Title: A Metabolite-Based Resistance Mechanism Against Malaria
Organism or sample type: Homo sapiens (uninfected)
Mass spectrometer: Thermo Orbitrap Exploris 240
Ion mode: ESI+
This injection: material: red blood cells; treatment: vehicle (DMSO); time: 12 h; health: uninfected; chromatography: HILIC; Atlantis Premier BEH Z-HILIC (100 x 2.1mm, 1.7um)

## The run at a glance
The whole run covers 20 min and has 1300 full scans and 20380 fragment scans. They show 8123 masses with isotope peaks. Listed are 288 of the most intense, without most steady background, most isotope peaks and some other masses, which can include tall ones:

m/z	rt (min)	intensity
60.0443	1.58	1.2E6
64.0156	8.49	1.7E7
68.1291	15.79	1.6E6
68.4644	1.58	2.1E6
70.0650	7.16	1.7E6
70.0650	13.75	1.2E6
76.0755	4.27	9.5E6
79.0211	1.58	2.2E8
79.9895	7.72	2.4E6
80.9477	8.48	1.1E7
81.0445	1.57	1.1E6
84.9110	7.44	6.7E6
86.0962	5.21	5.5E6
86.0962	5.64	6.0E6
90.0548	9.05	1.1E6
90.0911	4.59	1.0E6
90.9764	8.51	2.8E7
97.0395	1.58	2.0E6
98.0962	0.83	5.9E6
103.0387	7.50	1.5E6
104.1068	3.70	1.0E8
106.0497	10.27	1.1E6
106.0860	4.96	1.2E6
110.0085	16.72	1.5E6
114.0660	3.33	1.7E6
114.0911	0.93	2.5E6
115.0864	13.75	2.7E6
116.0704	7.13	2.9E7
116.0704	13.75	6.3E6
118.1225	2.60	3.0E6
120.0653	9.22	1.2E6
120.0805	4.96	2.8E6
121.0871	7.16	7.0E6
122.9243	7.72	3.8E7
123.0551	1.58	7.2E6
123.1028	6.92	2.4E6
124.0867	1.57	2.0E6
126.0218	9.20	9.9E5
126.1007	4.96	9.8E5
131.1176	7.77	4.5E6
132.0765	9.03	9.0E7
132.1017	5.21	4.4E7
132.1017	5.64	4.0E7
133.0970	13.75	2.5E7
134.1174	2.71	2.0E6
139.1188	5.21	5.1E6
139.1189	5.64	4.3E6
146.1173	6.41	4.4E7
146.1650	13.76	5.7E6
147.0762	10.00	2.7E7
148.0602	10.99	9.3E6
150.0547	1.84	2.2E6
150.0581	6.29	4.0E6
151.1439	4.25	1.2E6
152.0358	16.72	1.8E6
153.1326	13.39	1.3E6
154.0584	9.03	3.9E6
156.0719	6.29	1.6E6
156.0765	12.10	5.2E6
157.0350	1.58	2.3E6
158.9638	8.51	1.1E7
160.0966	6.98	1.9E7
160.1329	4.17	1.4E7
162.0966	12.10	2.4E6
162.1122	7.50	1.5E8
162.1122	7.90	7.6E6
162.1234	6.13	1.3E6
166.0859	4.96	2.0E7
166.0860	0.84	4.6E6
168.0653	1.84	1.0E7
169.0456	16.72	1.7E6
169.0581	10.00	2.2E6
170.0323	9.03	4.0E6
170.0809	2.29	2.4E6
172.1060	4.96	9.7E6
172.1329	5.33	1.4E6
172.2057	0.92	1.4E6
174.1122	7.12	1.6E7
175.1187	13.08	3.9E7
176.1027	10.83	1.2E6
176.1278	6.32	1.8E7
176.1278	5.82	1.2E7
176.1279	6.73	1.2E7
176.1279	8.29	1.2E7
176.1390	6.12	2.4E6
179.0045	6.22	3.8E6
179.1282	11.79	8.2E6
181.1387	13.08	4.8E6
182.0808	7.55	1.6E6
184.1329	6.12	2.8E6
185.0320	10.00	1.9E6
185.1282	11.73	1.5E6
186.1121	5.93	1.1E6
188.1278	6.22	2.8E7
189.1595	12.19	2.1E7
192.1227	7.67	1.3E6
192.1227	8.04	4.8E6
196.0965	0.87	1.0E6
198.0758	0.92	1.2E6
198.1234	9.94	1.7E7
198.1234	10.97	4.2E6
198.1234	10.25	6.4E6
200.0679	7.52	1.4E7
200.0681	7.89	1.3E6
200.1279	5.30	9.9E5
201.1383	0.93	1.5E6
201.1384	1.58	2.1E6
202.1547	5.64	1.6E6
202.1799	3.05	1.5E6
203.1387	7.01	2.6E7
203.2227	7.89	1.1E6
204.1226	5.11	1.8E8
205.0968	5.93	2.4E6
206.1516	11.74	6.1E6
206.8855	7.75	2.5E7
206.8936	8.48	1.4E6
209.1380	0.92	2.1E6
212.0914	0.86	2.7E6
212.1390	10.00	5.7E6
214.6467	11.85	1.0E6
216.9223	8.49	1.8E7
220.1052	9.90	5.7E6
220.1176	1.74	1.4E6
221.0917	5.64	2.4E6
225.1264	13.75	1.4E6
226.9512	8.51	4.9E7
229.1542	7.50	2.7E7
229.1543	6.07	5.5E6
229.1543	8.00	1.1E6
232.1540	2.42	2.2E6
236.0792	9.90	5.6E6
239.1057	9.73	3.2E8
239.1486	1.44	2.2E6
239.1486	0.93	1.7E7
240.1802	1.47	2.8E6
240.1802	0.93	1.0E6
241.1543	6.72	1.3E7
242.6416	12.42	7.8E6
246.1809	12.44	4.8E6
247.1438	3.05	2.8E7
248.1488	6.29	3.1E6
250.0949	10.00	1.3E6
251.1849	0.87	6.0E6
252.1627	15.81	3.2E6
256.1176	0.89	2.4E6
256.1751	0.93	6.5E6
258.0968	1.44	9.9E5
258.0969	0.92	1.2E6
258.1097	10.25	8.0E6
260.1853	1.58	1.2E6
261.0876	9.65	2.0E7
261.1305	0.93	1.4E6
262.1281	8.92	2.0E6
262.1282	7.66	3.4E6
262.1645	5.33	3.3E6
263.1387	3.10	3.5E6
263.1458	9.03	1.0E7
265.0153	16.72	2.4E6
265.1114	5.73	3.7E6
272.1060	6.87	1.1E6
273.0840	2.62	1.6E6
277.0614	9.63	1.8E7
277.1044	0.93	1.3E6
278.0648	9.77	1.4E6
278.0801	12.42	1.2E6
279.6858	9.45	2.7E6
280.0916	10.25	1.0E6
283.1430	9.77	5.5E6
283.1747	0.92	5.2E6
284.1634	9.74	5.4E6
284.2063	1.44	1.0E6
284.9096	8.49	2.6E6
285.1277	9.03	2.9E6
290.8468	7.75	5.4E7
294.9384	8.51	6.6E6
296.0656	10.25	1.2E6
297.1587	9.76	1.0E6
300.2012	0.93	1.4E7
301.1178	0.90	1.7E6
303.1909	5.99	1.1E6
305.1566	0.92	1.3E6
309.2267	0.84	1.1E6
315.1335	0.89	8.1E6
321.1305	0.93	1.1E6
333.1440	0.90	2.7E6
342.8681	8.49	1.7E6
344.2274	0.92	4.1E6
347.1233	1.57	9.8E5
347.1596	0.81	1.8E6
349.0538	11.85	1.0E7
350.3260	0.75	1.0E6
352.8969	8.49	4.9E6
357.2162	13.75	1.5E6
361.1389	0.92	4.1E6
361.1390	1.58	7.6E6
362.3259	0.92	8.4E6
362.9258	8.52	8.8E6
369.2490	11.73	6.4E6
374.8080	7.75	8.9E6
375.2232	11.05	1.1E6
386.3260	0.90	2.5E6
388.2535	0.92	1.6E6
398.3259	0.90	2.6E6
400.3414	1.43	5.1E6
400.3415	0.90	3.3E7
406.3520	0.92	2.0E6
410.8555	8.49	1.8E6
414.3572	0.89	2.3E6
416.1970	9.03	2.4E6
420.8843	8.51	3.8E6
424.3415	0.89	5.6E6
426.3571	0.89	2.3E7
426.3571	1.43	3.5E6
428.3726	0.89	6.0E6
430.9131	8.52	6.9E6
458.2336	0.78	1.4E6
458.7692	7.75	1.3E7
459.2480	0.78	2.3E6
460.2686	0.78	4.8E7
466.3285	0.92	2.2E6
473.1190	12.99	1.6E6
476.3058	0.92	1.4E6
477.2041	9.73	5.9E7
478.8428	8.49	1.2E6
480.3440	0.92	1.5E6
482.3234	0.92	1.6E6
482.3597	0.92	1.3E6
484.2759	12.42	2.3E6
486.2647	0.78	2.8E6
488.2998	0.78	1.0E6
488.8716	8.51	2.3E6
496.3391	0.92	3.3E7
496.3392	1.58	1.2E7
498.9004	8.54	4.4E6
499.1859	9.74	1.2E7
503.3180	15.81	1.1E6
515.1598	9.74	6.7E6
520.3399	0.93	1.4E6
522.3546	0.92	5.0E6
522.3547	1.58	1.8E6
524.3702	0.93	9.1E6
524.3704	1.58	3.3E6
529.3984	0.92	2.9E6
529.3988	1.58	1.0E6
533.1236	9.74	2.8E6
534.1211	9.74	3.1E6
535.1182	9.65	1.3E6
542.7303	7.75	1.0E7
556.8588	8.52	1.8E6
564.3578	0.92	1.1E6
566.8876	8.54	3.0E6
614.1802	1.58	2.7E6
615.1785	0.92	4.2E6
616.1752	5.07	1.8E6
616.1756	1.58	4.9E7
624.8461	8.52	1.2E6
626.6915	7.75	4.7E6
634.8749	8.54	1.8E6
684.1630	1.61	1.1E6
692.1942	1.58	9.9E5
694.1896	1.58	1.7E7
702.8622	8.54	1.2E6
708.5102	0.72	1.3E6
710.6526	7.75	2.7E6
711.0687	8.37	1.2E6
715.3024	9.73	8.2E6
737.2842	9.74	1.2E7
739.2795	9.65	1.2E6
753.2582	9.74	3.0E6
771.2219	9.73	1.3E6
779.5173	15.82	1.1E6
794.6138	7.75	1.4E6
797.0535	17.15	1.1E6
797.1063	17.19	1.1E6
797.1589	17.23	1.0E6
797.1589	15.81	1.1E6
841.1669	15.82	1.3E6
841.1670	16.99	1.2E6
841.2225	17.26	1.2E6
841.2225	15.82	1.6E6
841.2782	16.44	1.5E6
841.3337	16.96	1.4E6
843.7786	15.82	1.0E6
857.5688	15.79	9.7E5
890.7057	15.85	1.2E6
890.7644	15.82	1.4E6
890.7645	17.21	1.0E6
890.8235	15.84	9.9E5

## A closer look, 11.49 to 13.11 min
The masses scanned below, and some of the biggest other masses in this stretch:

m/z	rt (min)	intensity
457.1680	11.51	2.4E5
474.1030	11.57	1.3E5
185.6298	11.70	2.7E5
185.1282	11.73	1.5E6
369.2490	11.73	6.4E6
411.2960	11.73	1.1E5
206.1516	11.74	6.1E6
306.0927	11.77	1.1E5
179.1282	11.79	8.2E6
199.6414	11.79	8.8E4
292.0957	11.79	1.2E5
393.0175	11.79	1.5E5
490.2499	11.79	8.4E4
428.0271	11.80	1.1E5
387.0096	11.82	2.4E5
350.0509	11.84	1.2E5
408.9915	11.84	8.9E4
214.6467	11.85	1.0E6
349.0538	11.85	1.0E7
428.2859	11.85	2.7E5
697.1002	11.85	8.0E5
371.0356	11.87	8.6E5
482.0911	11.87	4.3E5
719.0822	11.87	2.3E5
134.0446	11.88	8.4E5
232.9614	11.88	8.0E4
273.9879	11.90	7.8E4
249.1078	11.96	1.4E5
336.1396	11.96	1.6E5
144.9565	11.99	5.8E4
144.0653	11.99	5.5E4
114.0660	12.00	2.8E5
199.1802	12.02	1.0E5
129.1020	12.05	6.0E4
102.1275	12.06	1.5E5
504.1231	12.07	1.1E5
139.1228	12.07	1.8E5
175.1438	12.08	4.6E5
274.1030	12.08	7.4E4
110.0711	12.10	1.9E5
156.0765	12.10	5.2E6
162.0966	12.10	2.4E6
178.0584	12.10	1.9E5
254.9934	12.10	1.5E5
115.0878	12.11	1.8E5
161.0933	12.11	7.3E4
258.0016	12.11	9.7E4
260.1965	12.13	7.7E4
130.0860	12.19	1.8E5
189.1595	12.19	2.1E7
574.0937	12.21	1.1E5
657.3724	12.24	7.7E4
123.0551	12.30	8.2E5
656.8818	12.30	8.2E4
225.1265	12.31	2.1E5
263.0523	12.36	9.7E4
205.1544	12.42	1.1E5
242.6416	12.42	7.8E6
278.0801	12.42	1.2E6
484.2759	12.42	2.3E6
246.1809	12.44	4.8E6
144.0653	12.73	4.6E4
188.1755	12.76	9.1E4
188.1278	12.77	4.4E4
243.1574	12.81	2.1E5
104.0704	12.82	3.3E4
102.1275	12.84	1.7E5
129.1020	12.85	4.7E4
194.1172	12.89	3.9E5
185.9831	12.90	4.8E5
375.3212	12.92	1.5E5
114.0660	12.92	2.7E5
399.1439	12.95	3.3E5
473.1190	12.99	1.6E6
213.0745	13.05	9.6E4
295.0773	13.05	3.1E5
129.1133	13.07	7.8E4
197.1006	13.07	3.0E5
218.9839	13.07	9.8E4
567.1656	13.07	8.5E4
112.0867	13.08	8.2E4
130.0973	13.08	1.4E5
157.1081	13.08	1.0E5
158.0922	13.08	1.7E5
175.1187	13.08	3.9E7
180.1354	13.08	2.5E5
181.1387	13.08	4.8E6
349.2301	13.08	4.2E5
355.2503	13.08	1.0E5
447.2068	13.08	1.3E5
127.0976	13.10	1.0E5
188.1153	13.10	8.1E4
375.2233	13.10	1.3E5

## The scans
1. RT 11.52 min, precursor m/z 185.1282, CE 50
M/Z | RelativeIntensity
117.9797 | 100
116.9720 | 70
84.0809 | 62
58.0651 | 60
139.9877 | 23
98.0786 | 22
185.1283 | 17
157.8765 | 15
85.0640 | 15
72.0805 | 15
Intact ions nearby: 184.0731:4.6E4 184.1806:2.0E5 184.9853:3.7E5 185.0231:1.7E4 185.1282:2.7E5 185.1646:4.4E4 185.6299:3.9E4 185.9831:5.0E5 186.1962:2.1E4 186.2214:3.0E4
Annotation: The ion is C9H17N2O2+. Much of the strong signal is not assigned to this ion. The spectrum may be mixed.

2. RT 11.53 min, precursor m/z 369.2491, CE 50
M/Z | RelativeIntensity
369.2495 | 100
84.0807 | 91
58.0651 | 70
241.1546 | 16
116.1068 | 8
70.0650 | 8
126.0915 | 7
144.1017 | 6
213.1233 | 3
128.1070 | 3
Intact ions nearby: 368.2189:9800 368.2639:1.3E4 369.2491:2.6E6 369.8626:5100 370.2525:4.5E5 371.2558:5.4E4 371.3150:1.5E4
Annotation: Ion formula probably C18H33N4O4+. Confidence 0.77.
Peak assignments:
  58.0651: C3H8N+
  70.0650: C4H8N+
  84.0807: C5H10N+
  116.1068: C6H14NO+
  126.0915: C7H12NO+
  144.1017: C7H14NO2+
  241.1546: C12H21N2O3+
  369.2495: C18H33N4O4+ (precursor)

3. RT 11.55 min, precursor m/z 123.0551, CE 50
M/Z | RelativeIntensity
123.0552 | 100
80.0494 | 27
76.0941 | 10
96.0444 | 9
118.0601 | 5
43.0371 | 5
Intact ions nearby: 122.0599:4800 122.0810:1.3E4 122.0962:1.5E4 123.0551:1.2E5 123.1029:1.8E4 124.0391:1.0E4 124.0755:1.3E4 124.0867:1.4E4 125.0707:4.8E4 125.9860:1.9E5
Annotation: [M+H]+ of C6H6N2O; a weak lead is Isonicotinamide, NC(=O)c1ccncc1 or something close to it. Confidence 0.53.
Peak assignments:
  80.0494: C5H6N+ (loss of HNCO)
  96.0444: C5H6NO+ (loss of HCN)
  123.0552: C6H7N2O+ (precursor)

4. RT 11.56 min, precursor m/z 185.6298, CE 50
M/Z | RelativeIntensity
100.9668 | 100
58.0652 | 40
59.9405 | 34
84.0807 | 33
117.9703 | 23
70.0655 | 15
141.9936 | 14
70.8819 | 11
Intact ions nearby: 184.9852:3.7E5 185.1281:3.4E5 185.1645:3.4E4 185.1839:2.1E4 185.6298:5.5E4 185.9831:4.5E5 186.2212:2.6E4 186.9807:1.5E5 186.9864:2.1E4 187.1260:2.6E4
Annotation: Unassigned. The spectrum may be mixed.

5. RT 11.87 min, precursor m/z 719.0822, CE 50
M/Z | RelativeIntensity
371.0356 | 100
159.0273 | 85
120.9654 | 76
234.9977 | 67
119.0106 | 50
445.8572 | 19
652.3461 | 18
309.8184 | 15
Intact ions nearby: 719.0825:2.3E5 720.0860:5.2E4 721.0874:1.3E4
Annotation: The ion is C20H26N8NaO16P2+. Confidence 0.98.
Peak assignments:
  119.0106: C5H4NaO2+
  159.0273: C5H4N4NaO+

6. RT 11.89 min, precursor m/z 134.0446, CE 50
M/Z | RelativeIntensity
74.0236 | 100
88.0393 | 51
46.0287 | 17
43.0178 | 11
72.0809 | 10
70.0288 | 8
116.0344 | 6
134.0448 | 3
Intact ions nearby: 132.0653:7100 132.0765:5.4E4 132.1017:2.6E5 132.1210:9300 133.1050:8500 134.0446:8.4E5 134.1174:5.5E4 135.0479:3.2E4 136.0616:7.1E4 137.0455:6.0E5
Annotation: [M+H]+ of Aspartic acid (C4H7NO4); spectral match. NC(CC(=O)O)C(=O)O.
Peak assignments:
  43.0178: C2H3O+ (loss of C2H5NO3)
  46.0287: CH4NO+ (loss of C3H4O3)
  70.0288: C3H4NO+ (loss of CH2O2 + H2O)
  74.0236: C2H4NO2+ (loss of C2H4O2)
  88.0393: C3H6NO2+ (loss of CH2O2)
  116.0344: C4H6NO3+ (loss of H2O)
  134.0448: C4H8NO4+ (precursor)

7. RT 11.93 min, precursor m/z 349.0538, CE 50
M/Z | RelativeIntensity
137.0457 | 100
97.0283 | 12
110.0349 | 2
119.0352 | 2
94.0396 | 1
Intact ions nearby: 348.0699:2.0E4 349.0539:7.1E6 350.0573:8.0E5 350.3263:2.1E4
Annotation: Putatively Inosine-5'-monophosphate (C10H13N4O8P, [M+H]+): C(OP(=O)(O)O)C1OC(n2cnc3c(O)ncnc32)C(O)C1O.
Peak assignments:
  94.0396: C4H4N3+
  97.0283: C5H5O2+
  110.0349: C4H4N3O+
  119.0352: C5H3N4+
  137.0457: C5H5N4O+

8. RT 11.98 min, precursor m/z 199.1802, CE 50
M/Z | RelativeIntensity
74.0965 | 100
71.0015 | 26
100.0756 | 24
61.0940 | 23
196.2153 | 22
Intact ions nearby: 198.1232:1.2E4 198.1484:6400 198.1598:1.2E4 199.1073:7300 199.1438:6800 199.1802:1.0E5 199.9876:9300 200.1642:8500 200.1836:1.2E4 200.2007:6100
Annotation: Likely formula C11H22N2O ([M+H]+, ion C11H23N2O+). Confidence 0.73.
Chance of each structure for C11H22N2O [M+H]+:
  3-cyclohexyl-1,1-diethylurea, CCN(CC)C(=O)NC1CCCCC1 (0.37)
  not listed (0.63)
Peak assignments:
  74.0965: C4H12N+
  100.0756: C5H10NO+ (loss of C6H13N)

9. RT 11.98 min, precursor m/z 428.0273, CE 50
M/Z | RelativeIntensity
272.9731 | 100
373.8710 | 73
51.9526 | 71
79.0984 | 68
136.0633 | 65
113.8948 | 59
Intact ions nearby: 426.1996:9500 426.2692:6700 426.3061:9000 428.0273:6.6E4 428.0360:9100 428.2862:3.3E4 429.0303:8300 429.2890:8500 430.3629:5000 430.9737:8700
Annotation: Reads as inorganic or metal-containing ion. Confidence 0.65.

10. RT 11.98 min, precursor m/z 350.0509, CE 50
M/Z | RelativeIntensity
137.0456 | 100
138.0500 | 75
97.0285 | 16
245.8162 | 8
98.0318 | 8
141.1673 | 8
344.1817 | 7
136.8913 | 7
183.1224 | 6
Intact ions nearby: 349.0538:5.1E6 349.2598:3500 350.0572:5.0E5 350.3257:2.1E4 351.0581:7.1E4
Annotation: Ranked ion formulas (unconfirmed): C16H16NO4S2+ 0.85. Top candidate: [M+H]+ of C16H15NO4S2. The spectrum may be mixed.

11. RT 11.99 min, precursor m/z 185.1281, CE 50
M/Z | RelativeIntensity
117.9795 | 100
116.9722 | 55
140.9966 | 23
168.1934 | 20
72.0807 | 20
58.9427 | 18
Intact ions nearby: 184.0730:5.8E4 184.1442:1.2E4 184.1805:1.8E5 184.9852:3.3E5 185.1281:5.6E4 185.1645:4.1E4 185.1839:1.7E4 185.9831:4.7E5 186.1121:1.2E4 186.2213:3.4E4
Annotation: The ion is C9H17N2O2+. This scan alone may not settle the call. Much of the strong signal is not assigned to this ion. The spectrum may be mixed.

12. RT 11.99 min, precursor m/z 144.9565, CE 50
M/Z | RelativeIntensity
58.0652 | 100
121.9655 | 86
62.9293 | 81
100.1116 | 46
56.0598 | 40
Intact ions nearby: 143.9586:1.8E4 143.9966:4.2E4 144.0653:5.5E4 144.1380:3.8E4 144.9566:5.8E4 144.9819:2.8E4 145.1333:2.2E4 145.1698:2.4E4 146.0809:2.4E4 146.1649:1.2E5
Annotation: Reads as inorganic or metal-containing ion. Confidence 0.80. The spectrum may be mixed.

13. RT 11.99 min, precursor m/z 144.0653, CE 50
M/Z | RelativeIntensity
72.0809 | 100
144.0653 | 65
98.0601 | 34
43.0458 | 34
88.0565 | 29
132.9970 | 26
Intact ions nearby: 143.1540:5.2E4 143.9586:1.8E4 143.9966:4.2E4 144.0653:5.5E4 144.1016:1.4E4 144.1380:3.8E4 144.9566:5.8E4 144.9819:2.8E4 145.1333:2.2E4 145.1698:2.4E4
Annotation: Likely formula C6H9NO3 ([M+H]+, ion C6H10NO3+). Confidence 0.83. The spectrum may be mixed.
Chance of each structure for C6H9NO3 [M+H]+:
  Trimethadione, CN1C(=O)OC(C)(C)C1=O (0.38)
  2-ethyl-2-methyl-1,3-oxazolidine-4,5-dione, CCC1(C)NC(=O)C(=O)O1 (0.03)
  not listed (0.59)
Peak assignments:
  72.0809: C4H10N+ (loss of C2O3)
  98.0601: C5H8NO+ (loss of CH2O2)
  144.0653: C6H10NO3+ (precursor)

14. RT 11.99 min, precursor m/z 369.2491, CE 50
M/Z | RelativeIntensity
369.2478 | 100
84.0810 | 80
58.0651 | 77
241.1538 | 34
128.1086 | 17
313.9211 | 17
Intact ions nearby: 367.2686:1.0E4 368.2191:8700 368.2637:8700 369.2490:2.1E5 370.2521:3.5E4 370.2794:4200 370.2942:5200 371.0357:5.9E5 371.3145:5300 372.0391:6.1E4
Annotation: Ion formula probably C18H33N4O4+. This scan alone may not settle the call. Confidence 0.76.
Peak assignments:
  58.0651: C3H8N+
  84.0810: C5H10N+
  241.1538: C12H21N2O3+
  369.2478: C18H33N4O4+ (precursor)

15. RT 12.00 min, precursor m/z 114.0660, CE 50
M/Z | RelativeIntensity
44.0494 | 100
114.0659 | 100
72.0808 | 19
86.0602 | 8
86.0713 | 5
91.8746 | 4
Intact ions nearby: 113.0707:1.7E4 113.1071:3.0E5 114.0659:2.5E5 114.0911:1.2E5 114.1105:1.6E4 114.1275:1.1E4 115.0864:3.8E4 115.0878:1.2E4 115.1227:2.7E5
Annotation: [M+H]+ of C4H7N3O, probably Creatinine, CN1CC(=O)NC1=N. Confidence 0.87.
Chance of each structure for C4H7N3O [M+H]+:
  Creatinine, CN1CC(=O)NC1=N (0.87)
  not listed (0.13)
Peak assignments:
  44.0494: C2H6N+ (loss of C2H2N2O)
  86.0713: C3H8N3+ (loss of CO)
  114.0659: C4H8N3O+ (precursor)

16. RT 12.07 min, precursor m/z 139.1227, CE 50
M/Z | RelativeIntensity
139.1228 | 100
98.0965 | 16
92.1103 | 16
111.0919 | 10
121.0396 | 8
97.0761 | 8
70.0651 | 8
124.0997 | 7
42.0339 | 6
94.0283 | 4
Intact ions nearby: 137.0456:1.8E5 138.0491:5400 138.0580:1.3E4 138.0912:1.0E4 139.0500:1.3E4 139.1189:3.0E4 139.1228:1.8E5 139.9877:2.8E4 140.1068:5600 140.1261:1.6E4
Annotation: The ion is C8H15N2+. Confidence 1.00.
Peak assignments:
  42.0339: C2H4N+ (loss of C6H11N)
  70.0651: C4H8N+ (loss of C4H7N)
  97.0761: C5H9N2+ (loss of C3H6)
  98.0965: C6H12N+ (loss of C2H3N)
  111.0919: C6H11N2+ (loss of C2H4)
  139.1228: C8H15N2+ (precursor)

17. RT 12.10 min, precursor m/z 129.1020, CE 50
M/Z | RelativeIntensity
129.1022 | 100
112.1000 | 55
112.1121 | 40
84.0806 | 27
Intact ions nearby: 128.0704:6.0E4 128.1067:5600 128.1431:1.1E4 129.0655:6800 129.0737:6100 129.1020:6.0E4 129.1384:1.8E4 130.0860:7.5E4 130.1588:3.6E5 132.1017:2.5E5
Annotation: The ion is C6H13N2O+. Confidence 1.00.
Chance of each structure for C6H12N2O [M+H]+:
  1-oxido-4-aza-1-azoniabicyclo[2.2.2]octane, [O-][N+]12CCN(CC1)CC2 (0.22)
  6-hydroxy-1,6-diazabicyclo[3.2.1]octane, ON1CN2CCCC1C2 (0.04)
  not listed (0.74)
Peak assignments:
  84.0806: C5H10N+ (loss of CH3NO)
  129.1022: C6H13N2O+ (precursor)

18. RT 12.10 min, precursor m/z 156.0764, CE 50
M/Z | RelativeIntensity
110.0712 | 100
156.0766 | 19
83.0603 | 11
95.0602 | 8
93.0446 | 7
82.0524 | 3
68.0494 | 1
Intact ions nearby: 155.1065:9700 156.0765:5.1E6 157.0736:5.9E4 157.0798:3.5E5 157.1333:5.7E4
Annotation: [M+H]+, C6H9N3O2, NC(Cc1cnc[nH]1)C(=O)O, histidine [level 2].
Peak assignments:
  68.0494: C4H6N+ (loss of C2H4N2O2)
  83.0603: C4H7N2+ (loss of C2H3NO2)
  93.0446: C5H5N2+ (loss of CH5NO2)
  95.0602: C5H7N2+ (loss of CH3NO2)
  110.0712: C5H8N3+ histidine immonium
  156.0766: C6H10N3O2+ (precursor)

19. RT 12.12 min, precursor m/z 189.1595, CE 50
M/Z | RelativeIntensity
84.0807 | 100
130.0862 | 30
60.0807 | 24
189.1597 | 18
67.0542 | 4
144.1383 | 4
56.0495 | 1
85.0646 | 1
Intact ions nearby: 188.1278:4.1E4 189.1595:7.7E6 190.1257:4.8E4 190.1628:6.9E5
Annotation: [M+H]+, C9H20N2O2, C[N+](C)(C)CCCCC(N)C(=O)[O-], Nepsilon,nepsilon,nepsilon-trimethyllysine [level 2].
Peak assignments:
  56.0495: C3H6N+
  60.0807: C3H10N+ protonated trimethylamine
  67.0542: C5H7+
  84.0807: C5H10N+
  85.0646: C5H9O+
  130.0862: C6H12NO2+ (loss of C3H9N)
  144.1383: C8H18NO+ (loss of CH3NO)
  189.1597: C9H21N2O2+ (precursor)

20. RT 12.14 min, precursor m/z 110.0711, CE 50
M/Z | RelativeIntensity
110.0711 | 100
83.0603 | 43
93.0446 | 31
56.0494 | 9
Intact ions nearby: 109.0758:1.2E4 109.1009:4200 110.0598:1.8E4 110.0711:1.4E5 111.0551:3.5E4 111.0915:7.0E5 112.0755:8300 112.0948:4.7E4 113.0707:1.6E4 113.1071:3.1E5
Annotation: The ion is C5H8N3+. Possibly formed in the source. Confidence 1.00.
Peak assignments:
  56.0494: C3H6N+ (loss of C2H2N2)
  83.0603: C4H7N2+ (loss of HCN)
  93.0446: C5H5N2+ (loss of NH3)
  110.0711: C5H8N3+ (precursor)

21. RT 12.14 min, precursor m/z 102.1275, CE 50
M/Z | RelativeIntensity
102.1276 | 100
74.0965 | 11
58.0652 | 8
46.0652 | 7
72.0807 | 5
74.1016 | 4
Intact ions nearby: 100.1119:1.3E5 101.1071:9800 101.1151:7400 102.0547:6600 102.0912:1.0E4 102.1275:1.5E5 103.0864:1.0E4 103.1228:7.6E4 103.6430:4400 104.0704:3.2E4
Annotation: The ion is C6H16N+. Confidence 1.00.
Peak assignments:
  46.0652: C2H8N+ (loss of C4H8)
  58.0652: C3H8N+ (loss of C3H8)
  72.0807: C4H10N+ (loss of C2H6)
  74.0965: C4H12N+ (loss of C2H4)
  102.1276: C6H16N+ (precursor)

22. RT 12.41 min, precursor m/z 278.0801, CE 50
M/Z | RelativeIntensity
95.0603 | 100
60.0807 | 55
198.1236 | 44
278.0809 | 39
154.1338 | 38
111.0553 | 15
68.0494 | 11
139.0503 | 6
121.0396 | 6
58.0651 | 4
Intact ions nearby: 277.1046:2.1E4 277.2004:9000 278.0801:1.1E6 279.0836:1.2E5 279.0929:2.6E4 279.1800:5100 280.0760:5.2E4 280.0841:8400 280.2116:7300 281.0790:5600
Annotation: Likely formula C9H16N3O5S ([M]+, ion C9H16N3O5S+). Confidence 0.93.
Chance of each structure:
  C[N+](C)(C)C(Cc1cnc(S(=O)(=O)O)[nH]1)C(=O)[O-] as [M]+ (0.15)
  C[N+](C)(C)C(Cc1cn(S(=O)(=O)O)cn1)C(=O)O as [M]+ (in silico) (0.09)
  not listed (0.76)
Peak assignments:
  60.0807: C3H10N+
  68.0494: C4H6N+
  95.0603: C5H7N2+
  111.0553: C5H7N2O+
  121.0396: C6H5N2O+
  139.0503: C6H7N2O2+
  154.1338: C8H16N3+
  198.1236: C9H16N3O2+ (loss of SO3)
  278.0809: C9H16N3O5S+ (precursor)

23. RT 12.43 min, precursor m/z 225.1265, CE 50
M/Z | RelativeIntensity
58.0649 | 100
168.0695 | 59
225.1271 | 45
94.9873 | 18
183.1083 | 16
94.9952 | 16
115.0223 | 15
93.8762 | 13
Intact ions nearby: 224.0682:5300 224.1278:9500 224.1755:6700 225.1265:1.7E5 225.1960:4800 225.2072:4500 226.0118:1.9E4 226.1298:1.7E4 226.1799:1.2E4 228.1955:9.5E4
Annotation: The ion is C8H21N2O3S+. Confidence 0.97.
Peak assignments:
  58.0649: C3H8N+
  94.9952: C5H3S+
  168.0695: C5H14NO3S+ (loss of C3H7N)
  225.1271: C8H21N2O3S+ (precursor)

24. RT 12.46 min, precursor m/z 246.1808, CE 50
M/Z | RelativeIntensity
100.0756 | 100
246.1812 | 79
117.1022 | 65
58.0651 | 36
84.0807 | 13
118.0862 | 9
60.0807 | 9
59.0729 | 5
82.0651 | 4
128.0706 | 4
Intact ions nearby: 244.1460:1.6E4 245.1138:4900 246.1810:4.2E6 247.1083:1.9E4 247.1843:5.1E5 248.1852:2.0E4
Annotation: Likely formula C11H24N3O3 ([M]+, ion C11H24N3O3+). Confidence 0.70. Likely class: Carboxylic acids and derivatives.
Chance of each structure for C11H24N3O3 [M]+:
  C[N+](C)(C)CC(=O)NCCCCC(N)C(=O)O (0.22)
  C[N+](C)(C)CC(=O)NC(CCCCN)C(=O)O (in silico) (0.12)
  not listed (0.66)
Peak assignments:
  58.0651: C3H8N+
  60.0807: C3H10N+
  82.0651: C5H8N+
  84.0807: C5H10N+
  100.0756: C5H10NO+
  117.1022: C5H13N2O+
  118.0862: C5H12NO2+
  246.1812: C11H24N3O3+ (precursor)

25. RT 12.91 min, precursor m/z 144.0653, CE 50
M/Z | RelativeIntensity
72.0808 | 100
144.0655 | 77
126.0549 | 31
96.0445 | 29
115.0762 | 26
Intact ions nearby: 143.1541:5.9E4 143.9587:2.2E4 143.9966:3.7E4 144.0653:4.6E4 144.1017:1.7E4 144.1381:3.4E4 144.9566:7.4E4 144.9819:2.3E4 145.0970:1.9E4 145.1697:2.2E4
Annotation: Likely formula C6H9NO3 ([M+H]+, ion C6H10NO3+). Confidence 0.85. The spectrum may be mixed.
Chance of each structure for C6H9NO3 [M+H]+:
  Trimethadione, CN1C(=O)OC(C)(C)C1=O (0.41)
  3,5-dimethyl-2H-1,3-oxazole-4-carboxylic acid, CC1=C(C(=O)O)N(C)CO1 (0.04)
  3-amino-3,4-dimethyloxolane-2,5-dione, CC1C(=O)OC(=O)C1(C)N (0.03)
  not listed (0.52)
Peak assignments:
  72.0808: C4H10N+ (loss of C2O3)
  96.0445: C5H6NO+ (loss of CH4O2)
  126.0549: C6H8NO2+ (loss of H2O)
  144.0655: C6H10NO3+ (precursor)

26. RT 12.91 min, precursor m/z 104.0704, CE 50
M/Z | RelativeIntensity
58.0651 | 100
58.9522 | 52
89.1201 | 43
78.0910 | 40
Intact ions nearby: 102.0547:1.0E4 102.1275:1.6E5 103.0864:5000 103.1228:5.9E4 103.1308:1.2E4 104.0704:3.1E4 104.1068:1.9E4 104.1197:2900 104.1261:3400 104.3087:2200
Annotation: Likely formula C4H9NO2 ([M+H]+, ion C4H10NO2+).

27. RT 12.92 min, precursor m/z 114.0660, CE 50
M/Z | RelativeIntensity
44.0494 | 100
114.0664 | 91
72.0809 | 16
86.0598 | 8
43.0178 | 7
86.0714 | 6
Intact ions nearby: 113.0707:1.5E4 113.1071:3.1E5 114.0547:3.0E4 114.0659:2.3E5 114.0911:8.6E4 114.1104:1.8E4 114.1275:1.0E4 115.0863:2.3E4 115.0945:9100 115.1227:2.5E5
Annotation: [M+H]+ of C4H7N3O, probably Creatinine, CN1CC(=O)NC1=N. Confidence 0.87.
Chance of each structure for C4H7N3O [M+H]+:
  Creatinine, CN1CC(=O)NC1=N (0.87)
  not listed (0.13)
Peak assignments:
  43.0178: C2H3O+ (loss of C2H5N3)
  44.0494: C2H6N+ (loss of C2H2N2O)
  86.0714: C3H8N3+ (loss of CO)
  114.0664: C4H8N3O+ (precursor)

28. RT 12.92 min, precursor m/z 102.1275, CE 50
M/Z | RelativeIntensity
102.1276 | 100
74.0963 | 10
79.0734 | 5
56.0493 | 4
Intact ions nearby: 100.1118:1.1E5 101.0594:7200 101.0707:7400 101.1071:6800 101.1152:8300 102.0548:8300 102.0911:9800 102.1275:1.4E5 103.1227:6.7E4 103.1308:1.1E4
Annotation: Likely formula C6H15N ([M+H]+, ion C6H16N+). Confidence 0.83.
Chance of each structure for C6H15N [M+H]+:
  Triethylamine, CCN(CC)CC (0.48)
  hexylamine, CCCCCCN (0.06)
  not listed (0.46)
Peak assignments:
  74.0963: C4H12N+ (loss of C2H4)
  102.1276: C6H16N+ (precursor)

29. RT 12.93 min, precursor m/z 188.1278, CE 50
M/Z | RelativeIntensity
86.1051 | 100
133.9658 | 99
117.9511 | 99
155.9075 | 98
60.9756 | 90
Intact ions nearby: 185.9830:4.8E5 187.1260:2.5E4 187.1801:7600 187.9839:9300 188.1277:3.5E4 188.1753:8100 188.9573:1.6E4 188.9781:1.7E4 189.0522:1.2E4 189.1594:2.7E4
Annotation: Ion formula probably C9H18NO3+. Much of the strong signal is not assigned to this ion.

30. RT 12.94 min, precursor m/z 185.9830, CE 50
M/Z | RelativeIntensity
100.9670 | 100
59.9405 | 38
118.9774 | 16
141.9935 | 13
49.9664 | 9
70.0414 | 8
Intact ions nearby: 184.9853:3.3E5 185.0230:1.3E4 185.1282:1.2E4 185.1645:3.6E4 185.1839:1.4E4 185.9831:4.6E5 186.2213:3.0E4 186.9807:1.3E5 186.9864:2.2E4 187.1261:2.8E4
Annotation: Reads as inorganic or metal-containing ion. Confidence 0.80.

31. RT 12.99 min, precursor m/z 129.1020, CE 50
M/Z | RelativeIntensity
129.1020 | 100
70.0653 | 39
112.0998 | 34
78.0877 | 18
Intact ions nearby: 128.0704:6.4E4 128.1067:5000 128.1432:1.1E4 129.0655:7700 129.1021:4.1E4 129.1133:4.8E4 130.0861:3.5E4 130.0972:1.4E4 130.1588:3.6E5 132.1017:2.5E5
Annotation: Likely formula C6H12N2O ([M+H]+, ion C6H13N2O+). Confidence 0.79. The spectrum may be mixed.
Peak assignments:
  70.0653: C4H8N+ (loss of C2H5NO)
  129.1020: C6H13N2O+ (precursor)

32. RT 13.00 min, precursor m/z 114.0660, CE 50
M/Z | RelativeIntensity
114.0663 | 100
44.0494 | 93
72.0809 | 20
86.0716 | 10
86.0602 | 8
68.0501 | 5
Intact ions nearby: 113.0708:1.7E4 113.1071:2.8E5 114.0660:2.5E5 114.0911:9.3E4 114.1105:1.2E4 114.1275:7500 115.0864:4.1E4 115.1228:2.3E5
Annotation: [M+H]+ of C4H7N3O, probably Creatinine, CN1CC(=O)NC1=N. Confidence 0.87.
Chance of each structure for C4H7N3O [M+H]+:
  Creatinine, CN1CC(=O)NC1=N (0.87)
  not listed (0.13)
Peak assignments:
  44.0494: C2H6N+ (loss of C2H2N2O)
  86.0716: C3H8N3+ (loss of CO)
  114.0663: C4H8N3O+ (precursor)

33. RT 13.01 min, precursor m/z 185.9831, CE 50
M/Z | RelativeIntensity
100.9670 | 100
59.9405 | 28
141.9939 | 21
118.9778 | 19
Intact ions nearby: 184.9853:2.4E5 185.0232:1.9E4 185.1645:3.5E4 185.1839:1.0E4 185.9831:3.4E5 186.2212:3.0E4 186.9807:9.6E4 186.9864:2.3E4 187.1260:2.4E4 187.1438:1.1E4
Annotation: Reads as inorganic or metal-containing ion. Confidence 0.80.

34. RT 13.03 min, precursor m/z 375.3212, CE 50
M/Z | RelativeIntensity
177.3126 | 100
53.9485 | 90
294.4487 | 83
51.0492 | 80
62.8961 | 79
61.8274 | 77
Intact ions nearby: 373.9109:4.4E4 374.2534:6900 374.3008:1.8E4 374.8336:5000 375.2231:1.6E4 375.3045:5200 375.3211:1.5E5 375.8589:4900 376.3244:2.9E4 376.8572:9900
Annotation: Ion formula probably C20H43N2O4+. This scan alone may not settle the call. Much of the strong signal is not assigned to this ion.

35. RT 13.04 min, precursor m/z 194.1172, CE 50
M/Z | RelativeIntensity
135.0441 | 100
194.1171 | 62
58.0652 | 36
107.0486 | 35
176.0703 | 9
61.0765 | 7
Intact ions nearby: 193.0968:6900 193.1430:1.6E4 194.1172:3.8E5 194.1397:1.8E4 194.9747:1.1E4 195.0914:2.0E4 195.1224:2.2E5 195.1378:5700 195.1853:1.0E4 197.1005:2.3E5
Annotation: Mass differences fit C3H9N to 135.0441.

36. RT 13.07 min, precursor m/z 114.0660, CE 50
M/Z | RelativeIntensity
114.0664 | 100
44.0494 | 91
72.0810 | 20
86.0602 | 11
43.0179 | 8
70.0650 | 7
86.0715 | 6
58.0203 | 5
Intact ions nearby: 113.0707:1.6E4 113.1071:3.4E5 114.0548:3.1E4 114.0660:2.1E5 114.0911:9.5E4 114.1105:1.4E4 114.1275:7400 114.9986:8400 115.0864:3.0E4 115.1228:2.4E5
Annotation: [M+H]+ of C4H7N3O, probably Creatinine, CN1CC(=O)NC1=N. Confidence 0.87.
Chance of each structure for C4H7N3O [M+H]+:
  Creatinine, CN1CC(=O)NC1=N (0.87)
  not listed (0.13)
Peak assignments:
  43.0179: C2H3O+ (loss of C2H5N3)
  44.0494: C2H6N+ (loss of C2H2N2O)
  86.0715: C3H8N3+ (loss of CO)
  114.0664: C4H8N3O+ (precursor)

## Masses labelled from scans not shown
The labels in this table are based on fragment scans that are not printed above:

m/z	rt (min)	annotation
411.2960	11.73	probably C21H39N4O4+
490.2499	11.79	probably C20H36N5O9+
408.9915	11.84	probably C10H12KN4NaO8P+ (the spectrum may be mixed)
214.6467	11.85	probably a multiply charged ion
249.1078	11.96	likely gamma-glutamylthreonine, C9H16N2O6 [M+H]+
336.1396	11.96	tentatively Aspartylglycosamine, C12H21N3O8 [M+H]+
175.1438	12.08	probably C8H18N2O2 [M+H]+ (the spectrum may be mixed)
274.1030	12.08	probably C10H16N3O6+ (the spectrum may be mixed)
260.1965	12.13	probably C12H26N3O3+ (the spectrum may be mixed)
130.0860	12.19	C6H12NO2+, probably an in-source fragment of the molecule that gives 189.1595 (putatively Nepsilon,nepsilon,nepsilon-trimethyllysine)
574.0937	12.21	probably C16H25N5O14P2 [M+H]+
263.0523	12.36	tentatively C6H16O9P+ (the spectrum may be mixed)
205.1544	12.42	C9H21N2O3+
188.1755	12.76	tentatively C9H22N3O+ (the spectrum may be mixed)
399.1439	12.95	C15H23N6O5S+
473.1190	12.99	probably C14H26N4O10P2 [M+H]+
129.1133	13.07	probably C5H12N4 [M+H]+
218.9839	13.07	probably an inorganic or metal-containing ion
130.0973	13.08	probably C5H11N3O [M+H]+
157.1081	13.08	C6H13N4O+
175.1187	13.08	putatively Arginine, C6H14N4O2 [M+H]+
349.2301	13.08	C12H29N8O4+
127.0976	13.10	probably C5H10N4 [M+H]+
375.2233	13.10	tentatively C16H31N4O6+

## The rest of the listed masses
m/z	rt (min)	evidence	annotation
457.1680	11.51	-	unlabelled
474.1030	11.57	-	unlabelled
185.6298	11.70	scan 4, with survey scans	probably an isotope peak of 185.1282
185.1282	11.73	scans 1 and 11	probably C9H17N2O2+ (the spectrum may be mixed)
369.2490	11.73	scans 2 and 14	tentatively C18H33N4O4+
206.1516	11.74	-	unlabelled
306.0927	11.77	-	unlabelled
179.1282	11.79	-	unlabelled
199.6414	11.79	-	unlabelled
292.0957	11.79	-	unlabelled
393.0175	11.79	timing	probably [M+2Na-H]+ of the molecule that gives 349.0538 (putatively Inosine-5'-monophosphate)
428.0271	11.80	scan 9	probably an inorganic or metal-containing ion
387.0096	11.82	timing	probably [M+K]+ of the molecule that gives 349.0538 (putatively Inosine-5'-monophosphate)
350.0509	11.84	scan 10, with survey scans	probably an isotope peak of 349.0538
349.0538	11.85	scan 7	putatively Inosine-5'-monophosphate, C10H13N4O8P [M+H]+
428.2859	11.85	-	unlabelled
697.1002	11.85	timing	probably [2M+H]+ of the molecule that gives 349.0538 (putatively Inosine-5'-monophosphate)
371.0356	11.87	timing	probably [M+Na]+ of the molecule that gives 349.0538 (putatively Inosine-5'-monophosphate)
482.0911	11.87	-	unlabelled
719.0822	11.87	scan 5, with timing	probably [2M+Na]+ of the molecule that gives 349.0538 (putatively Inosine-5'-monophosphate)
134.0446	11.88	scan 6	putatively Aspartic acid, C4H7NO4 [M+H]+
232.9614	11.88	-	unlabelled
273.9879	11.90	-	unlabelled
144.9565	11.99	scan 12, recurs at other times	probably an inorganic or metal-containing ion (perhaps background, or a peak's tail)
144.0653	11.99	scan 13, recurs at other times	probably C6H9NO3 [M+H]+ (the spectrum may be mixed) (perhaps background, or a peak's tail)
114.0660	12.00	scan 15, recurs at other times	likely Creatinine, C4H7N3O [M+H]+ (perhaps background, or a peak's tail)
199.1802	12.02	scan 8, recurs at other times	probably C11H22N2O [M+H]+ (perhaps background, or a peak's tail)
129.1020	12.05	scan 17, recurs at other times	C6H13N2O+ (perhaps background, or a peak's tail)
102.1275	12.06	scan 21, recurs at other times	C6H16N+ (perhaps background, or a peak's tail)
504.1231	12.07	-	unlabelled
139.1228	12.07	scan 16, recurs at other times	C8H15N2+ (perhaps background, or a peak's tail)
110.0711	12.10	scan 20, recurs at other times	C5H8N3+ (perhaps background, or a peak's tail)
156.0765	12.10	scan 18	putatively histidine, C6H9N3O2 [M+H]+
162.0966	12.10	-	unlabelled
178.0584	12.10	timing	probably [M+Na]+ of the molecule that gives 156.0765 (putatively histidine)
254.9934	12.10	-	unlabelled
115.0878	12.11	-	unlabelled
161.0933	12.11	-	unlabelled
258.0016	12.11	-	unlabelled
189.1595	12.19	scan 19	putatively Nepsilon,nepsilon,nepsilon-trimethyllysine, C9H20N2O2 [M+H]+
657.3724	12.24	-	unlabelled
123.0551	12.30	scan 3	tentatively Isonicotinamide or an isomer, C6H6N2O [M+H]+
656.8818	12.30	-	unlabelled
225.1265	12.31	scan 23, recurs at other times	C8H21N2O3S+ (perhaps background, or a peak's tail)
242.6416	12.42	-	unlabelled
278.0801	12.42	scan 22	probably C9H16N3O5S [M]+
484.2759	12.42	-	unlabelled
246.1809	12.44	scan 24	probably C11H24N3O3 [M]+
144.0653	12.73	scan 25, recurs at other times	probably C6H9NO3 [M+H]+ (the spectrum may be mixed) (perhaps background, or a peak's tail)
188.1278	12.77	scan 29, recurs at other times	tentatively C9H18NO3+ (the spectrum may be mixed) (perhaps background, or a peak's tail)
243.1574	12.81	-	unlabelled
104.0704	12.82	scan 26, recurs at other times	probably C4H9NO2 [M+H]+ (perhaps background, or a peak's tail)
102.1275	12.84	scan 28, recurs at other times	probably C6H15N [M+H]+ (perhaps background, or a peak's tail)
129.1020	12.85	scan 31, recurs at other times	probably C6H12N2O [M+H]+ (the spectrum may be mixed) (perhaps background, or a peak's tail)
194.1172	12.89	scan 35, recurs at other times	unlabelled (perhaps background, or a peak's tail)
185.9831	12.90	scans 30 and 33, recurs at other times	probably an inorganic or metal-containing ion (perhaps background, or a peak's tail)
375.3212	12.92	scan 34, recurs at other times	tentatively C20H43N2O4+ (the spectrum may be mixed) (perhaps background, or a peak's tail)
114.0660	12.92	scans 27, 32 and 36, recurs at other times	likely Creatinine, C4H7N3O [M+H]+ (perhaps background, or a peak's tail)
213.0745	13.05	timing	probably [M+K]+ of the molecule that gives 175.1187 (putatively Arginine)
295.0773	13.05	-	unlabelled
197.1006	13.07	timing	probably [M+Na]+ of the molecule that gives 175.1187 (putatively Arginine)
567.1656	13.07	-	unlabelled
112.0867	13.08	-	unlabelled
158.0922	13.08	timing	probably [M+H-NH3]+ of the molecule that gives 175.1187 (putatively Arginine)
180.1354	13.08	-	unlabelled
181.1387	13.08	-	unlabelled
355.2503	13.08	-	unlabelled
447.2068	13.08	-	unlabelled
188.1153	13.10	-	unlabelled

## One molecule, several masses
- At 11.85 min, 6 masses probably come from one molecule, putatively Inosine-5'-monophosphate (C10H13N4O8P): 349.0538 [M+H]+, 371.0356 [M+Na]+, 387.0096 [M+K]+, 393.0175 [M+2Na-H]+, 697.1002 [2M+H]+ and 719.0822 [2M+Na]+.
- At 12.10 min, 2 masses probably come from one molecule, putatively histidine (C6H9N3O2): 156.0765 [M+H]+ and 178.0584 [M+Na]+.
- At 12.19 min, 2 masses probably come from one molecule, putatively Nepsilon,nepsilon,nepsilon-trimethyllysine (C9H20N2O2): 189.1595 [M+H]+ and 130.0860 fragment.
- At 13.08 min, 4 masses probably come from one molecule, putatively Arginine (C6H14N4O2): 175.1187 [M+H]+, 197.1006 [M+Na]+, 213.0745 [M+K]+ and 158.0922 [M+H-NH3]+.